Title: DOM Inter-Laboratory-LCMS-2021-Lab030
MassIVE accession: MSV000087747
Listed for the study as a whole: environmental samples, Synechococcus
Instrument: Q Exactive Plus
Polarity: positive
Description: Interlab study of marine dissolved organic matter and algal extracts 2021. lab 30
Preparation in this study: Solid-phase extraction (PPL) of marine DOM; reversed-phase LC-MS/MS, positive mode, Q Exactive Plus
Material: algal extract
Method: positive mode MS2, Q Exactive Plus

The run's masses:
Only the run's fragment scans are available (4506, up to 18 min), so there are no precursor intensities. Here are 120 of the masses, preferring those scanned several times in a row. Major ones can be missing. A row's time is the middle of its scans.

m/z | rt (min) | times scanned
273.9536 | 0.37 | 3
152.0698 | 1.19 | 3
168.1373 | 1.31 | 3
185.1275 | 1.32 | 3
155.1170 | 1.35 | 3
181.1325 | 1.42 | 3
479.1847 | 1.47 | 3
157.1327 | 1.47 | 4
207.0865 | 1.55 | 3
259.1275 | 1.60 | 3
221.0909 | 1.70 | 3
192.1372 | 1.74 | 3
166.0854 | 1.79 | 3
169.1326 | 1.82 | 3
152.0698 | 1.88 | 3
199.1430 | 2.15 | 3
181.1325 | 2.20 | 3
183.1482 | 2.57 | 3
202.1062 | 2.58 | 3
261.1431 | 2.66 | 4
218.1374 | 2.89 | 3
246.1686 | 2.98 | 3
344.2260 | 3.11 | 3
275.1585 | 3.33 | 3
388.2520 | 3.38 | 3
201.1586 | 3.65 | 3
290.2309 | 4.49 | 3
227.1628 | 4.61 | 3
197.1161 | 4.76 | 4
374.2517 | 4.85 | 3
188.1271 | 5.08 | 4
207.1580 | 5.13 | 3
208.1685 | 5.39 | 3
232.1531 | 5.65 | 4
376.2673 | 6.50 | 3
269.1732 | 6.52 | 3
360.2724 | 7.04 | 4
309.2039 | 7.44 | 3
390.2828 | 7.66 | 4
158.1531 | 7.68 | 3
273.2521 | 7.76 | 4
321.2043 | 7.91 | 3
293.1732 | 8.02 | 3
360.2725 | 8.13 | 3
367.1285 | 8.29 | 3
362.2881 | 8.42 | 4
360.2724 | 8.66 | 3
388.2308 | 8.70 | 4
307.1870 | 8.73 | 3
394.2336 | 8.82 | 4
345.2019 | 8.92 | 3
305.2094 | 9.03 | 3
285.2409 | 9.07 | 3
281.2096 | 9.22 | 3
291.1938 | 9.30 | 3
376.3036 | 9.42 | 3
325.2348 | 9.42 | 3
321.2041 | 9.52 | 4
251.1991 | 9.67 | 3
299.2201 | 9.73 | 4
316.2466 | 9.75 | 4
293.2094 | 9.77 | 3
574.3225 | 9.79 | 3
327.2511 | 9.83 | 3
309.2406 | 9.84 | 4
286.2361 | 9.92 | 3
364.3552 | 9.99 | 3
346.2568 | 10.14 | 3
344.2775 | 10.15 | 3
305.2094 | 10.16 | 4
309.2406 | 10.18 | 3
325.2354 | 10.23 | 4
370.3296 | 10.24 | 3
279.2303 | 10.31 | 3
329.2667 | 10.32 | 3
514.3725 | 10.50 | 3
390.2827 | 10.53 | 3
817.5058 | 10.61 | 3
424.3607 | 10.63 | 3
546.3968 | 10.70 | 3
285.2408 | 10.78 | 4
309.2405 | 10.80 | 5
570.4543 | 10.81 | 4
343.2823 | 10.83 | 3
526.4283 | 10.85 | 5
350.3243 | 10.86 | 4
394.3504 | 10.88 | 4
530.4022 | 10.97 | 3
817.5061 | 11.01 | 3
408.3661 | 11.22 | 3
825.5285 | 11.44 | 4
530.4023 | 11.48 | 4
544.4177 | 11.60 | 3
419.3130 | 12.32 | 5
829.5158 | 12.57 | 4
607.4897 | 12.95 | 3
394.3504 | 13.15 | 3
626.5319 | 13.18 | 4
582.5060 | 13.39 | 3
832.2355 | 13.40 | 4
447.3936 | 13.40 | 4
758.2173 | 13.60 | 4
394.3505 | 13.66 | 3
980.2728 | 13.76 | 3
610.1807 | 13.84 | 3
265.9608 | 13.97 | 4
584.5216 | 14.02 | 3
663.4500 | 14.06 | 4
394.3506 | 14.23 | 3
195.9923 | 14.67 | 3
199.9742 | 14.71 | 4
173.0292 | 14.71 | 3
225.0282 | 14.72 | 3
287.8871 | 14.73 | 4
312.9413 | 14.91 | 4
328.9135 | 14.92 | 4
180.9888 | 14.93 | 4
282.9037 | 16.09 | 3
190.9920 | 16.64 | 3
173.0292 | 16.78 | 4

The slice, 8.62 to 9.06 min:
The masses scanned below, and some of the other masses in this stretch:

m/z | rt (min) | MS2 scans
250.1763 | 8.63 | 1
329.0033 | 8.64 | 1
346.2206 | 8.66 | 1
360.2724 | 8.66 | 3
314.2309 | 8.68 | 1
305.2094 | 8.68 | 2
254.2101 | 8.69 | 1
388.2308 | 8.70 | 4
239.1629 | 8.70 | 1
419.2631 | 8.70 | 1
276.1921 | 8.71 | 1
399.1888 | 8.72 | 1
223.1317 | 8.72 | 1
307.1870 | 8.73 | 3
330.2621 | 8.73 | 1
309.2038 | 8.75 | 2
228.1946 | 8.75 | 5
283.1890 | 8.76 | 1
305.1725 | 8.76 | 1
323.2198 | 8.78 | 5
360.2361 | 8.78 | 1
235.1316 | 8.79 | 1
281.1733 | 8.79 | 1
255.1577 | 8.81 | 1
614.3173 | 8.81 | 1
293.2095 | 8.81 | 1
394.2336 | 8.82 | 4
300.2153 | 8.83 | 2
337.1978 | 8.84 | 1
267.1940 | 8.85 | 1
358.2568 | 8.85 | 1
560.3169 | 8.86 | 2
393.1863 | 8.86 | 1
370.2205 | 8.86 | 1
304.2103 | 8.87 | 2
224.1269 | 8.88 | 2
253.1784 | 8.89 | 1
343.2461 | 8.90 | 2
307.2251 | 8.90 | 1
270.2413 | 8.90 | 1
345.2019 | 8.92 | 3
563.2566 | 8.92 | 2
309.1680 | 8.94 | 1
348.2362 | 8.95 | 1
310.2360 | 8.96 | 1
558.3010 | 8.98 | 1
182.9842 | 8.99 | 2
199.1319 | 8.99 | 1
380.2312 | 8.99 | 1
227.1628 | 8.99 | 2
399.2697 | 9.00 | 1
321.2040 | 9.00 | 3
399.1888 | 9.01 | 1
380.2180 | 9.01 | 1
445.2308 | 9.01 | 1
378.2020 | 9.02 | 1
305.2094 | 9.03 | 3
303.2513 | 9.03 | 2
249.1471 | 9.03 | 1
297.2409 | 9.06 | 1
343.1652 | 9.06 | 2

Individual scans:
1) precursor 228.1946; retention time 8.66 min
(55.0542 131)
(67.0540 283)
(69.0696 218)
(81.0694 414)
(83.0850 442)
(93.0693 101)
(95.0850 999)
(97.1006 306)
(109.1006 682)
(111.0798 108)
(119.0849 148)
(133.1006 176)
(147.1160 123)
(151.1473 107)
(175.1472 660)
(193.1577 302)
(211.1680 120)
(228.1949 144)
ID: Composition C13H26NO2+; not identified further. Estimated probability 1.00. Likely class: Fatty Acyls.
Fragment ions:
m/z 55.0542 C4H7+
m/z 67.0540 C5H7+
m/z 69.0696 C5H9+
m/z 81.0694 C6H9+
m/z 83.0850 C6H11+
m/z 93.0693 C7H9+
m/z 95.0850 C7H11+
m/z 97.1006 C7H13+
m/z 109.1006 C8H13+
m/z 111.0798 C7H11O+
m/z 119.0849 C9H11+
m/z 133.1006 C10H13+
m/z 147.1160 C11H15+
m/z 151.1473 C11H19+ (loss of C2H7NO2)
m/z 175.1472 C13H19+ (loss of 2 H2O + NH3)
m/z 193.1577 C13H21O+ (loss of H2O + NH3)
m/z 211.1680 C13H23O2+ (loss of NH3)
m/z 228.1949 C13H26NO2+ (precursor)

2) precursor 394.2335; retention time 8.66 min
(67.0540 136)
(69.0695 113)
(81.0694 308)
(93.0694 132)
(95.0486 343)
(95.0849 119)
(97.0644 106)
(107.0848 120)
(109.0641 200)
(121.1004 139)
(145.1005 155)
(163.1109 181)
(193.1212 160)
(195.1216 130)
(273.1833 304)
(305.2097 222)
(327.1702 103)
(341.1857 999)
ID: Best ion formula, uncertain: C19H37ClNO5+. Estimated probability 0.82.
Fragment ions:
m/z 67.0540 C5H7+
m/z 69.0695 C5H9+
m/z 81.0694 C6H9+
m/z 93.0694 C7H9+
m/z 95.0486 C6H7O+
m/z 95.0849 C7H11+
m/z 97.0644 C6H9O+
m/z 107.0848 C8H11+
m/z 109.0641 C7H9O+
m/z 121.1004 C9H13+
m/z 145.1005 C11H13+
m/z 163.1109 C11H15O+
m/z 193.1212 C12H17O2+
m/z 195.1216 C8H19O5+
m/z 327.1702 C18H28ClO3+
m/z 341.1857 C19H30ClO3+ (loss of 2 H2O + NH3)

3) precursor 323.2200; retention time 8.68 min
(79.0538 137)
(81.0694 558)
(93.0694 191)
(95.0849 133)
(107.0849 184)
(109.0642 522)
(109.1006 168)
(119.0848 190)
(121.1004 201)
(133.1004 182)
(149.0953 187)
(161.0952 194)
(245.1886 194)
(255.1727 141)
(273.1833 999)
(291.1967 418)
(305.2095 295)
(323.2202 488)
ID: Composition C19H31O4+; not identified further. Estimated probability 1.00.
Fragment ions:
m/z 79.0538 C6H7+
m/z 81.0694 C6H9+
m/z 93.0694 C7H9+
m/z 95.0849 C7H11+
m/z 107.0849 C8H11+
m/z 109.0642 C7H9O+
m/z 109.1006 C8H13+
m/z 119.0848 C9H11+
m/z 121.1004 C9H13+
m/z 133.1004 C10H13+
m/z 149.0953 C10H13O+
m/z 161.0952 C11H13O+
m/z 245.1886 C17H25O+ (loss of C2H6O3)
m/z 255.1727 C18H23O+
m/z 273.1833 C18H25O2+
m/z 305.2095 C19H29O3+ (loss of H2O)
m/z 323.2202 C19H31O4+ (precursor)

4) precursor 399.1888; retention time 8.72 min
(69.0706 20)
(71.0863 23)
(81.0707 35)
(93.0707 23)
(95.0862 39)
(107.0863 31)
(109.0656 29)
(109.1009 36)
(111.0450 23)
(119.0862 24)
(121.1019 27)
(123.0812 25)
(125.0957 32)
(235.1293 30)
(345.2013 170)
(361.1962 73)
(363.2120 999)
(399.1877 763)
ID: C19H33ClNaO5+; most likely C19H33ClO5 as [M+Na]+. No structure assigned. Estimated probability 0.78.
Chance of each structure for C19H33ClO5 [M+Na]+:
O=C(O)CCCCCCC1C(O)CC(O)C1C(O)=CCCCCCCl, p=0.07
O=C(O)CCCCCCC1C(O)CC(O)C1C=CC(O)CCCCCl, p=0.04
other, p=0.89
Fragment ions:
m/z 363.2120 C19H32NaO5+ (loss of HCl)
m/z 399.1877 C19H33ClNaO5+ (precursor)

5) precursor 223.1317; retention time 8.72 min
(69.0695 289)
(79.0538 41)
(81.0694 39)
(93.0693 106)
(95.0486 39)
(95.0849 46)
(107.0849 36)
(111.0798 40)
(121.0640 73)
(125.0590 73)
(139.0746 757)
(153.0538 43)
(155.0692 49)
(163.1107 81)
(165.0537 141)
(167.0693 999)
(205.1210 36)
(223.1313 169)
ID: Composition C13H19O3+; not identified further. Estimated probability 1.00.
Fragment ions:
m/z 69.0695 C5H9+
m/z 79.0538 C6H7+
m/z 93.0693 C7H9+
m/z 95.0849 C7H11+
m/z 111.0798 C7H11O+
m/z 121.0640 C8H9O+
m/z 125.0590 C7H9O2+ (loss of C6H10O)
m/z 139.0746 C8H11O2+ (loss of C5H8O)
m/z 153.0538 C8H9O3+ (loss of C5H10)
m/z 155.0692 C8H11O3+ (loss of C5H8)
m/z 163.1107 C11H15O+ (loss of C2H4O2)
m/z 165.0537 C9H9O3+ (loss of C4H10)
m/z 167.0693 C9H11O3+ (loss of C4H8)
m/z 223.1313 C13H19O3+ (precursor)

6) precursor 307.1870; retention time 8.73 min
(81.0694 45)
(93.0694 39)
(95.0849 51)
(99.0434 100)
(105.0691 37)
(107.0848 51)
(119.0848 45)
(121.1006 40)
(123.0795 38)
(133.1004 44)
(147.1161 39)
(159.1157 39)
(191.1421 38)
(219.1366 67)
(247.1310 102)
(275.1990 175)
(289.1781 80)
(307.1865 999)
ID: C16H28NaO4+; most likely C16H28O4 as [M+Na]+. No structure assigned. Another ion of the same compound would help confirm this. Estimated probability 0.72.
Fragment ions:
m/z 81.0694 C6H9+
m/z 93.0694 C7H9+
m/z 95.0849 C7H11+
m/z 99.0434 C5H7O2+
m/z 105.0691 C8H9+
m/z 107.0848 C8H11+
m/z 119.0848 C9H11+
m/z 121.1006 C9H13+
m/z 123.0795 C8H11O+
m/z 133.1004 C10H13+
m/z 147.1161 C11H15+
m/z 159.1157 C12H15+
m/z 191.1421 C13H19O+
m/z 219.1366 C14H19O2+
m/z 307.1865 C16H28NaO4+ (precursor)

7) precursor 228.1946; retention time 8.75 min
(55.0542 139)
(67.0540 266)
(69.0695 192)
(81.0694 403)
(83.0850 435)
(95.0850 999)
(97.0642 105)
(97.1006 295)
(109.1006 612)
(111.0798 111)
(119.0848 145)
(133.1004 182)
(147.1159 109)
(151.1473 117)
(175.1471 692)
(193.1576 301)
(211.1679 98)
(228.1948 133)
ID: Composition C13H26NO2+; not identified further. Estimated probability 1.00.
Fragment ions:
m/z 55.0542 C4H7+
m/z 67.0540 C5H7+
m/z 69.0695 C5H9+
m/z 81.0694 C6H9+
m/z 83.0850 C6H11+
m/z 95.0850 C7H11+
m/z 97.0642 C6H9O+
m/z 97.1006 C7H13+
m/z 109.1006 C8H13+
m/z 111.0798 C7H11O+
m/z 119.0848 C9H11+
m/z 133.1004 C10H13+
m/z 147.1159 C11H15+
m/z 151.1473 C11H19+ (loss of C2H7NO2)
m/z 175.1471 C13H19+ (loss of 2 H2O + NH3)
m/z 193.1576 C13H21O+ (loss of H2O + NH3)
m/z 211.1679 C13H23O2+ (loss of NH3)
m/z 228.1948 C13H26NO2+ (precursor)

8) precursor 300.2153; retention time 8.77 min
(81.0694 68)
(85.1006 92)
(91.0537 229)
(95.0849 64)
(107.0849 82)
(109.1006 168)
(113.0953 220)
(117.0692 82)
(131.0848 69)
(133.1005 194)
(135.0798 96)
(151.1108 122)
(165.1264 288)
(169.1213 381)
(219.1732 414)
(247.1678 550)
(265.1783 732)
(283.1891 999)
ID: C16H30NO4+; most likely C16H26O4 as [M+NH4]+. No structure assigned. Estimated probability 0.98.
Fragment ions:
m/z 81.0694 C6H9+
m/z 85.1006 C6H13+
m/z 91.0537 C7H7+
m/z 95.0849 C7H11+
m/z 107.0849 C8H11+
m/z 109.1006 C8H13+
m/z 113.0953 C7H13O+
m/z 117.0692 C9H9+
m/z 131.0848 C10H11+
m/z 133.1005 C10H13+
m/z 135.0798 C9H11O+
m/z 151.1108 C10H15O+
m/z 165.1264 C11H17O+
m/z 169.1213 C10H17O2+
m/z 219.1732 C15H23O+
m/z 247.1678 C16H23O2+ (loss of 2 H2O + NH3)
m/z 265.1783 C16H25O3+ (loss of H2O + NH3)
m/z 283.1891 C16H27O4+ (loss of NH3)

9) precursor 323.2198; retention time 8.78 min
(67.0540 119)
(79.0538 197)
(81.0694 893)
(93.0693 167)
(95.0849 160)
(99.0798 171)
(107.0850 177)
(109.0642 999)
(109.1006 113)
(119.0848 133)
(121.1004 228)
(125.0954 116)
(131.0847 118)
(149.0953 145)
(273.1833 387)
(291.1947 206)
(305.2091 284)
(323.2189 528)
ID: Composition C19H31O4+; not identified further. Estimated probability 1.00.
Fragment ions:
m/z 67.0540 C5H7+
m/z 79.0538 C6H7+
m/z 81.0694 C6H9+
m/z 93.0693 C7H9+
m/z 95.0849 C7H11+
m/z 99.0798 C6H11O+
m/z 107.0850 C8H11+
m/z 109.0642 C7H9O+
m/z 109.1006 C8H13+
m/z 119.0848 C9H11+
m/z 121.1004 C9H13+
m/z 125.0954 C8H13O+
m/z 131.0847 C10H11+
m/z 149.0953 C10H13O+
m/z 273.1833 C18H25O2+
m/z 291.1947 C18H27O3+ (loss of CH4O)
m/z 305.2091 C19H29O3+ (loss of H2O)
m/z 323.2189 C19H31O4+ (precursor)

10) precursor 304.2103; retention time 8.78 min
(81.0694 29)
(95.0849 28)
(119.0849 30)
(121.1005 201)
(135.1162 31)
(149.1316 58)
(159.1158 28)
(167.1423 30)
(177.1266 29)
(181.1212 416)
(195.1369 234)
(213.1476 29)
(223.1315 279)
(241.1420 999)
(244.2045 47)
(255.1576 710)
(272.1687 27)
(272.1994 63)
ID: C15H30NO5+; most likely C15H26O5 as [M+NH4]+. No structure assigned. Estimated probability 0.74.
Fragment ions:
m/z 121.1005 C9H13+
m/z 149.1316 C11H17+
m/z 195.1369 C12H19O2+
m/z 223.1315 C13H19O3+
m/z 241.1420 C13H21O4+
m/z 255.1576 C14H23O4+

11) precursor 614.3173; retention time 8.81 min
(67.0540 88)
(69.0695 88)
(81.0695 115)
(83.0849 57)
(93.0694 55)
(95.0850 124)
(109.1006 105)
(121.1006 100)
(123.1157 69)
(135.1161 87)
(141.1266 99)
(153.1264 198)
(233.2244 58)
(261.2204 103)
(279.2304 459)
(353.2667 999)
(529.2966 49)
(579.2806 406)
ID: C27H52NO12S+; most likely C27H48O12S as [M+NH4]+. No structure assigned. Estimated probability 0.79.
Fragment ions:
m/z 67.0540 C5H7+
m/z 69.0695 C5H9+
m/z 81.0695 C6H9+
m/z 83.0849 C6H11+
m/z 93.0694 C7H9+
m/z 95.0850 C7H11+
m/z 109.1006 C8H13+
m/z 121.1006 C9H13+
m/z 123.1157 C9H15+
m/z 135.1161 C10H15+
m/z 141.1266 C9H17O+
m/z 153.1264 C10H17O+
m/z 233.2244 C17H29+
m/z 261.2204 C18H29O+
m/z 279.2304 C18H31O2+
m/z 353.2667 C21H37O4+
m/z 529.2966 C27H45O10+
m/z 579.2806 C27H47O11S+ (loss of H2O + NH3)

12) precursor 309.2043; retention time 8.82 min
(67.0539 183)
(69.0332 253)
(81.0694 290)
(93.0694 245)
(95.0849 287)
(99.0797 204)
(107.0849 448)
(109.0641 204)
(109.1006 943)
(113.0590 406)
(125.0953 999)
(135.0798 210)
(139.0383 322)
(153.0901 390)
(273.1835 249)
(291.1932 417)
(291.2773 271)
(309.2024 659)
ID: Composition C18H29O4+; not identified further. Estimated probability 1.00.
Fragment ions:
m/z 67.0539 C5H7+
m/z 69.0332 C4H5O+
m/z 81.0694 C6H9+
m/z 93.0694 C7H9+
m/z 95.0849 C7H11+
m/z 99.0797 C6H11O+
m/z 107.0849 C8H11+
m/z 109.0641 C7H9O+
m/z 109.1006 C8H13+
m/z 113.0590 C6H9O2+
m/z 125.0953 C8H13O+
m/z 135.0798 C9H11O+
m/z 139.0383 C7H7O3+
m/z 153.0901 C9H13O2+
m/z 273.1835 C18H25O2+ (loss of 2 H2O)
m/z 291.1932 C18H27O3+ (loss of H2O)
m/z 309.2024 C18H29O4+ (precursor)

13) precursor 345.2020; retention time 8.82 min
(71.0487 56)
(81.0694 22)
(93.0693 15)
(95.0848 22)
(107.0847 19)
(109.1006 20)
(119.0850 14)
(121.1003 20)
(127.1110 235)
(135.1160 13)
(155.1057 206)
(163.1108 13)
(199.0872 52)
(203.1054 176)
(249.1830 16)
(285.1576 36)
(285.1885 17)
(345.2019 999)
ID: Composition C19H30NaO4+; not identified further. Another ion of the same compound would help confirm this. Estimated probability 0.95.
Fragment ions:
m/z 71.0487 C4H7O+
m/z 81.0694 C6H9+
m/z 93.0693 C7H9+
m/z 95.0848 C7H11+
m/z 107.0847 C8H11+
m/z 109.1006 C8H13+
m/z 119.0850 C9H11+
m/z 121.1003 C9H13+
m/z 127.1110 C8H15O+
m/z 135.1160 C10H15+
m/z 155.1057 C9H15O2+
m/z 163.1108 C11H15O+
m/z 203.1054 C13H15O2+
m/z 249.1830 C16H25O2+ (loss of C3H5NaO2)
m/z 345.2019 C19H30NaO4+ (precursor)

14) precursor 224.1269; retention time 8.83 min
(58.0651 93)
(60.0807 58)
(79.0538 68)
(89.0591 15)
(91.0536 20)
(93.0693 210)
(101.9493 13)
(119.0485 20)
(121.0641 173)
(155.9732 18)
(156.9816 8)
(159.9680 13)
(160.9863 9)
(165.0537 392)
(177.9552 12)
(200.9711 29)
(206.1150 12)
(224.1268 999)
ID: Composition C12H18NO3+; not identified further. Estimated probability 1.00.
Fragment ions:
m/z 58.0651 C3H8N+
m/z 60.0807 C3H10N+
m/z 79.0538 C6H7+
m/z 91.0536 C7H7+
m/z 93.0693 C7H9+
m/z 119.0485 C8H7O+
m/z 121.0641 C8H9O+
m/z 165.0537 C9H9O3+ (loss of C3H9N)
m/z 224.1268 C12H18NO3+ (precursor)

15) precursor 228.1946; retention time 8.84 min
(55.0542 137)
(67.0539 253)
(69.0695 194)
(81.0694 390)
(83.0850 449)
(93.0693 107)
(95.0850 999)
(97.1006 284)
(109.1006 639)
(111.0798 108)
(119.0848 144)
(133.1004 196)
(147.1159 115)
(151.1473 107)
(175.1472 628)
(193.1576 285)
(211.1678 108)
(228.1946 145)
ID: Composition C13H26NO2+; not identified further. Estimated probability 1.00.
Fragment ions:
m/z 55.0542 C4H7+
m/z 67.0539 C5H7+
m/z 69.0695 C5H9+
m/z 81.0694 C6H9+
m/z 83.0850 C6H11+
m/z 93.0693 C7H9+
m/z 95.0850 C7H11+
m/z 97.1006 C7H13+
m/z 109.1006 C8H13+
m/z 111.0798 C7H11O+
m/z 119.0848 C9H11+
m/z 133.1004 C10H13+
m/z 147.1159 C11H15+
m/z 151.1473 C11H19+ (loss of C2H7NO2)
m/z 175.1472 C13H19+ (loss of 2 H2O + NH3)
m/z 193.1576 C13H21O+ (loss of H2O + NH3)
m/z 211.1678 C13H23O2+ (loss of NH3)
m/z 228.1946 C13H26NO2+ (precursor)

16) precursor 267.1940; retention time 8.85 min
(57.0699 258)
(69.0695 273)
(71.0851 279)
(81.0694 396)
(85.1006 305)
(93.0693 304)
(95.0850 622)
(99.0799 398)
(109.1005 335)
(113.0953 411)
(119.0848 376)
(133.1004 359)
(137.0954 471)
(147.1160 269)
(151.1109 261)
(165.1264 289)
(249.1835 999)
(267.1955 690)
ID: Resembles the [M+H-2H2O]+ spectrum of FA 18:2;O3 (m/z 293.2111); the precursor differs by -C2H2. Ion formula C16H27O3+. The link is tentative.
Fragment ions:
m/z 57.0699 C4H9+
m/z 69.0695 C5H9+
m/z 71.0851 C5H11+
m/z 81.0694 C6H9+
m/z 93.0693 C7H9+
m/z 95.0850 C7H11+
m/z 99.0799 C6H11O+
m/z 109.1005 C8H13+
m/z 119.0848 C9H11+
m/z 133.1004 C10H13+
m/z 137.0954 C9H13O+
m/z 147.1160 C11H15+
m/z 151.1109 C10H15O+
m/z 249.1835 C16H25O2+ (loss of H2O)
m/z 267.1955 C16H27O3+ (precursor)

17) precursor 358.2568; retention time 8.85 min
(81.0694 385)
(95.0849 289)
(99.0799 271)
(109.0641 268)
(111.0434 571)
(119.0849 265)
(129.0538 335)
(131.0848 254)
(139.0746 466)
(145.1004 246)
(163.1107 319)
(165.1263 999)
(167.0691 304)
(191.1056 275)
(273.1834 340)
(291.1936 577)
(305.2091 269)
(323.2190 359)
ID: C19H36NO5+; most likely C19H32O5 as [M+NH4]+. No structure assigned. Estimated probability 0.98.
Fragment ions:
m/z 81.0694 C6H9+
m/z 95.0849 C7H11+
m/z 99.0799 C6H11O+
m/z 109.0641 C7H9O+
m/z 111.0434 C6H7O2+
m/z 119.0849 C9H11+
m/z 129.0538 C6H9O3+
m/z 131.0848 C10H11+
m/z 139.0746 C8H11O2+
m/z 145.1004 C11H13+
m/z 163.1107 C11H15O+
m/z 165.1263 C11H17O+
m/z 167.0691 C9H11O3+
m/z 191.1056 C12H15O2+
m/z 273.1834 C18H25O2+
m/z 291.1936 C18H27O3+
m/z 305.2091 C19H29O3+ (loss of 2 H2O + NH3)
m/z 323.2190 C19H31O4+ (loss of H2O + NH3)

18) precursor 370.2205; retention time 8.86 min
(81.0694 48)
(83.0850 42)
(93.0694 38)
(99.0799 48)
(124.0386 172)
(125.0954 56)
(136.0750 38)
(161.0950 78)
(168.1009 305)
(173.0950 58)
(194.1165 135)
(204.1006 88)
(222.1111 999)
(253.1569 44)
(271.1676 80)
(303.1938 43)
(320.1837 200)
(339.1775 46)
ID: Best ion formula, uncertain: C19H32NO6+. Estimated probability 0.82.
Fragment ions:
m/z 81.0694 C6H9+
m/z 83.0850 C6H11+
m/z 99.0799 C6H11O+
m/z 124.0386 C6H6NO2+
m/z 125.0954 C8H13O+
m/z 161.0950 C11H13O+
m/z 168.1009 C9H14NO2+
m/z 173.0950 C12H13O+
m/z 194.1165 C11H16NO2+
m/z 222.1111 C12H16NO3+
m/z 253.1569 C18H21O+
m/z 271.1676 C18H23O2+
m/z 320.1837 C18H26NO4+
m/z 339.1775 C18H27O6+ (loss of CH5N)

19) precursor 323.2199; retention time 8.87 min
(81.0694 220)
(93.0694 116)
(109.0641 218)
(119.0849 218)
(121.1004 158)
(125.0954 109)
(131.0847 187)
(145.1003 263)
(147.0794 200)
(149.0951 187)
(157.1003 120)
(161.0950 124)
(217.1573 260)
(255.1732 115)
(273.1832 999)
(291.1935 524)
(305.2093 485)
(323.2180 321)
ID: Composition C19H31O4+; not identified further. Estimated probability 1.00.
Fragment ions:
m/z 81.0694 C6H9+
m/z 93.0694 C7H9+
m/z 109.0641 C7H9O+
m/z 119.0849 C9H11+
m/z 121.1004 C9H13+
m/z 125.0954 C8H13O+
m/z 131.0847 C10H11+
m/z 145.1003 C11H13+
m/z 147.0794 C10H11O+
m/z 149.0951 C10H13O+
m/z 157.1003 C12H13+
m/z 161.0950 C11H13O+
m/z 217.1573 C15H21O+
m/z 255.1732 C18H23O+
m/z 273.1832 C18H25O2+
m/z 291.1935 C18H27O3+ (loss of CH4O)
m/z 305.2093 C19H29O3+ (loss of H2O)
m/z 323.2180 C19H31O4+ (precursor)

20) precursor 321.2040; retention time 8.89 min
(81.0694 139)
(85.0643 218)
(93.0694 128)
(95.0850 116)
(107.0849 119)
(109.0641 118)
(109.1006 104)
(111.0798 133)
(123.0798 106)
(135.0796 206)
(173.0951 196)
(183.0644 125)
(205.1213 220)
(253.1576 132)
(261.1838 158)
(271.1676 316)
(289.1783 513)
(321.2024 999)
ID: Composition C19H29O4+; not identified further. Estimated probability 1.00.
Fragment ions:
m/z 81.0694 C6H9+
m/z 85.0643 C5H9O+
m/z 93.0694 C7H9+
m/z 95.0850 C7H11+
m/z 107.0849 C8H11+
m/z 109.0641 C7H9O+
m/z 109.1006 C8H13+
m/z 111.0798 C7H11O+
m/z 123.0798 C8H11O+
m/z 135.0796 C9H11O+
m/z 173.0951 C12H13O+
m/z 183.0644 C9H11O4+
m/z 205.1213 C13H17O2+
m/z 253.1576 C18H21O+
m/z 261.1838 C17H25O2+ (loss of C2H4O2)
m/z 271.1676 C18H23O2+
m/z 289.1783 C18H25O3+ (loss of CH4O)
m/z 321.2024 C19H29O4+ (precursor)

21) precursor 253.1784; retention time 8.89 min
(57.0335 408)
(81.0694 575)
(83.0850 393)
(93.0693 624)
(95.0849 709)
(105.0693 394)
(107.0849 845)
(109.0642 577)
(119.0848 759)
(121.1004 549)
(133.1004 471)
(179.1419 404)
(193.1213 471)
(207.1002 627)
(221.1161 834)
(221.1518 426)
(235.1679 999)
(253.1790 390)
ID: Composition C15H25O3+; not identified further. Estimated probability 1.00.
Fragment ions:
m/z 57.0335 C3H5O+
m/z 81.0694 C6H9+
m/z 83.0850 C6H11+
m/z 93.0693 C7H9+
m/z 95.0849 C7H11+
m/z 105.0693 C8H9+
m/z 107.0849 C8H11+
m/z 109.0642 C7H9O+
m/z 119.0848 C9H11+
m/z 121.1004 C9H13+
m/z 133.1004 C10H13+
m/z 179.1419 C12H19O+ (loss of C3H6O2)
m/z 193.1213 C12H17O2+ (loss of C3H8O)
m/z 221.1518 C14H21O2+ (loss of CH4O)
m/z 235.1679 C15H23O2+ (loss of H2O)
m/z 253.1790 C15H25O3+ (precursor)

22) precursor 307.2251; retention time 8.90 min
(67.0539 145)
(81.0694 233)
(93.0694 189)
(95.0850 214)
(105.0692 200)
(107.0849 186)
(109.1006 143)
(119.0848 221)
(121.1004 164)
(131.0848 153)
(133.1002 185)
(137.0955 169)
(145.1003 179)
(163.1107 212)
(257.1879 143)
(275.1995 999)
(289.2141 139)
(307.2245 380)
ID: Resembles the [M+H-2H2O]+ spectrum of FA 18:2;O3 (m/z 293.2111); the precursor differs by +CH2. That gives C19H31O3+. Probably one more CH2 (methylated form or homolog); the site is not known. The scaffold is a hypothesis.
Fragment ions:
m/z 67.0539 C5H7+
m/z 81.0694 C6H9+
m/z 93.0694 C7H9+
m/z 95.0850 C7H11+
m/z 105.0692 C8H9+
m/z 107.0849 C8H11+
m/z 109.1006 C8H13+
m/z 119.0848 C9H11+
m/z 121.1004 C9H13+
m/z 131.0848 C10H11+
m/z 133.1002 C10H13+
m/z 137.0955 C9H13O+
m/z 145.1003 C11H13+
m/z 163.1107 C11H15O+
m/z 257.1879 C18H25O+
m/z 275.1995 C18H27O2+ (loss of CH4O)
m/z 289.2141 C19H29O2+ (loss of H2O)
m/z 307.2245 C19H31O3+ (precursor)

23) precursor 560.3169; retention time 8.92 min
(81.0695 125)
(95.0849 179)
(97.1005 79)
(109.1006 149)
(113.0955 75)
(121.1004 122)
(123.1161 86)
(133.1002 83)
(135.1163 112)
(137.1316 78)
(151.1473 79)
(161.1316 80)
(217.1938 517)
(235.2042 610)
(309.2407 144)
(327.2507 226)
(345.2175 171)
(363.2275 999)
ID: Formula candidates: C24H51NO11P+, score 0.09. By mass alone: 161.1316 C12H17+, 151.1473 C11H19+, 137.1316 C10H17+, 135.1163 C10H15+, 133.1002 C10H13+, 123.1161 C9H15+, 121.1004 C9H13+, 113.0955 C7H13O+, 109.1006 C8H13+, 97.1005 C7H13+, 95.0849 C7H11+, 81.0695 C6H9+.

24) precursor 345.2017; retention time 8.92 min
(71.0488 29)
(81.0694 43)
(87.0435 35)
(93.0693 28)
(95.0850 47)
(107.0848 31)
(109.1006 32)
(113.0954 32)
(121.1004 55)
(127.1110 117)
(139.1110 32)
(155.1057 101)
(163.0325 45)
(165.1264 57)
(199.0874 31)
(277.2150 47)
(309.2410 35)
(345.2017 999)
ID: C16H34KO5+; most likely C16H34O5 as [M+K]+. No structure assigned. Another ion of the same compound would help confirm this. Estimated probability 0.72.
Fragment ions:
m/z 71.0488 C4H7O+
m/z 81.0694 C6H9+
m/z 87.0435 C4H7O2+
m/z 93.0693 C7H9+
m/z 95.0850 C7H11+
m/z 107.0848 C8H11+
m/z 109.1006 C8H13+
m/z 113.0954 C7H13O+
m/z 121.1004 C9H13+
m/z 127.1110 C8H15O+
m/z 139.1110 C9H15O+
m/z 155.1057 C9H15O2+
m/z 165.1264 C11H17O+
m/z 345.2017 C16H34KO5+ (precursor)

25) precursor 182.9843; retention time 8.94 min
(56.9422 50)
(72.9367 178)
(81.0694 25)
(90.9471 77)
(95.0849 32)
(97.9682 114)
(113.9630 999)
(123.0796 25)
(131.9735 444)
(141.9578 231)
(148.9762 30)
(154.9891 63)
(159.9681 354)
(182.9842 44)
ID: Reads as inorganic or metal-containing ion. Estimated probability 0.80.

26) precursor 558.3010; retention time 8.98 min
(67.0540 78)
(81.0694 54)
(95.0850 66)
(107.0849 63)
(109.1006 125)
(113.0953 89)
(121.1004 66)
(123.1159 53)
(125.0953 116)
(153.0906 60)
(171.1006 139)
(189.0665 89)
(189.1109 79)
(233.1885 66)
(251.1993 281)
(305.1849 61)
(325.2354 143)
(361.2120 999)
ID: Formula candidates: C24H49NO11P+, score 0.40. By mass alone: 171.1006 C9H15O3+, 153.0906 C9H13O2+, 125.0953 C8H13O+, 123.1159 C9H15+, 121.1004 C9H13+, 113.0953 C7H13O+, 109.1006 C8H13+, 107.0849 C8H11+, 95.0850 C7H11+, 81.0694 C6H9+, 67.0540 C5H7+.

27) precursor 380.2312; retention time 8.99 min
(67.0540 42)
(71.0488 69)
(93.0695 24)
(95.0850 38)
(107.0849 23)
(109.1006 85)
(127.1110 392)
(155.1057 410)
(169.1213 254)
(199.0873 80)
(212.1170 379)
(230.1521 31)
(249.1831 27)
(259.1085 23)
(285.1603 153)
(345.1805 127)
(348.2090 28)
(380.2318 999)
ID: Formula candidates: C23H30N3O2+, score 0.69. If right, neutral C23H29N3O2, [M+H]+. Under C23H30N3O2+: peaks explained: 249.1831 C16H25O2+, 230.1521 C15H20NO+, 212.1170 C13H14N3+, 169.1213 C10H17O2+, 155.1057 C9H15O2+, 127.1110 C8H15O+, 109.1006 C8H13+, 107.0849 C8H11+, 95.0850 C7H11+, 93.0695 C7H9+, 71.0488 C4H7O+, 67.0540 C5H7+.

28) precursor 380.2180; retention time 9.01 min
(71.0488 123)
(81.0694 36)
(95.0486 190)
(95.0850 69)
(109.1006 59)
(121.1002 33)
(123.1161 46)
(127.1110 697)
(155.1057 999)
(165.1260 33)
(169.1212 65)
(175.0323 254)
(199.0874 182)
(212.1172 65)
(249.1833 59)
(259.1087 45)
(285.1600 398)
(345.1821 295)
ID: Mass differences fit H2O + NH3 to 345.1821. By mass alone: 169.1212 C10H17O2+, 155.1057 C9H15O2+, 127.1110 C8H15O+, 109.1006 C8H13+, 95.0850 C7H11+, 95.0486 C6H7O+, 71.0488 C4H7O+.

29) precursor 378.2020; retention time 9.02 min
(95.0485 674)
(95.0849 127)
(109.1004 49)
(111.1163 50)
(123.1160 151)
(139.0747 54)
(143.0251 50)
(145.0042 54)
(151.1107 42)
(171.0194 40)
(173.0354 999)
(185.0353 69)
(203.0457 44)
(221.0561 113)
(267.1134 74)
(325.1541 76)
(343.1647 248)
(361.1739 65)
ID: Formula candidates: C17H33NO6P+, score 0.09. Mass differences fit H2O + NH3 to 343.1647. By mass alone: 139.0747 C8H11O2+, 123.1160 C9H15+, 95.0849 C7H11+, 95.0485 C6H7O+.

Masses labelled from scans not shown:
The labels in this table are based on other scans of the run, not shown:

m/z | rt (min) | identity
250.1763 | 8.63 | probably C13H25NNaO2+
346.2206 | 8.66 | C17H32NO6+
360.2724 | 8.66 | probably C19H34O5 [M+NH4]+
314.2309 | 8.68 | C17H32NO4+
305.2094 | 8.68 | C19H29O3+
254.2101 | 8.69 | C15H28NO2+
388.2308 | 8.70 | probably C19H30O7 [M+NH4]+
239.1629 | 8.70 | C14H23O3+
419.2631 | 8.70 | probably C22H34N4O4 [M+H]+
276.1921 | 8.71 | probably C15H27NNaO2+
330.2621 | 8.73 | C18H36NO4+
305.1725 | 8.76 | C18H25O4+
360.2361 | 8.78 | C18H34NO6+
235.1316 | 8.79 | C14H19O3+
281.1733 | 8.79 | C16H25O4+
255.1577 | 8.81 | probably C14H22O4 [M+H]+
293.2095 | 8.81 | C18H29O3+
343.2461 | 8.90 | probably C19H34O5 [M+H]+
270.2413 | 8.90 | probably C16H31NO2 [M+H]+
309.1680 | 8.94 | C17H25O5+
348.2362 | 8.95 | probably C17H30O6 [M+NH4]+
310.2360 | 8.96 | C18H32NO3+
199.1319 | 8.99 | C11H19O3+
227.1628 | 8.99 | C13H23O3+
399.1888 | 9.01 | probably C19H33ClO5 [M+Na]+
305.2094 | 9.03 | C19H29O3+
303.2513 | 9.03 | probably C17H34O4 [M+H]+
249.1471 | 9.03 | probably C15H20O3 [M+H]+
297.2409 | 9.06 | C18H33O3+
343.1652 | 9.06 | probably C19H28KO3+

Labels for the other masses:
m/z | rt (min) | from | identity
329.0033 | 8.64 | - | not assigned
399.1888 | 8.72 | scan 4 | probably C19H33ClO5 [M+Na]+
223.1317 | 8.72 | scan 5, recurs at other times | C13H19O3+ (perhaps background, or a peak's tail)
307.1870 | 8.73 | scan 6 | probably C16H28O4 [M+Na]+
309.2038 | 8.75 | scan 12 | C18H29O4+
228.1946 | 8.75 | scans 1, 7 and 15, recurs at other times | C13H26NO2+ (perhaps background, or a peak's tail)
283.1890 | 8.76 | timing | probably [M+H]+ of the molecule that gives 300.2153 (C16H26O4)
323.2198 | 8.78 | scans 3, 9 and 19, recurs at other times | C19H31O4+ (perhaps background, or a peak's tail)
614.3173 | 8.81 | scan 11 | probably C27H48O12S [M+NH4]+
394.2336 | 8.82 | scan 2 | tentatively C19H37ClNO5+
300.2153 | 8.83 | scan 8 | probably C16H26O4 [M+NH4]+
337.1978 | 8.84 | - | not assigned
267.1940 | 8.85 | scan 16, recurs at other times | C16H27O3+ (perhaps background, or a peak's tail)
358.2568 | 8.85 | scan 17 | probably C19H32O5 [M+NH4]+
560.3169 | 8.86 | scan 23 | not assigned
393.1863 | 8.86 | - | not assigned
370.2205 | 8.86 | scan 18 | tentatively C19H32NO6+
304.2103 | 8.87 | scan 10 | probably C15H26O5 [M+NH4]+
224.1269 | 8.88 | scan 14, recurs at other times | C12H18NO3+ (perhaps background, or a peak's tail)
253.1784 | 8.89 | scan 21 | C15H25O3+
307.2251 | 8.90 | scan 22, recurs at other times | C19H31O3+ (perhaps background, or a peak's tail)
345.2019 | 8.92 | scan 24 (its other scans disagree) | probably C16H34O5 [M+K]+
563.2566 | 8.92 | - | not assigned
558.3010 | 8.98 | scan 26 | not assigned
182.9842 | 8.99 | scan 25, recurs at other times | probably an inorganic or metal-containing ion (perhaps background, or a peak's tail)
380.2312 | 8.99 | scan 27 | not assigned
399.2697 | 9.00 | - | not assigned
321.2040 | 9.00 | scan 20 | C19H29O4+
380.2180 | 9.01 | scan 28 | not assigned
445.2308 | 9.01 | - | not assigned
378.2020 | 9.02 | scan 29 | not assigned

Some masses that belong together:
- At 8.83 min, 2 masses probably come from one molecule, C16H26O4: 300.2153 [M+NH4]+ and 283.1890 [M+H]+.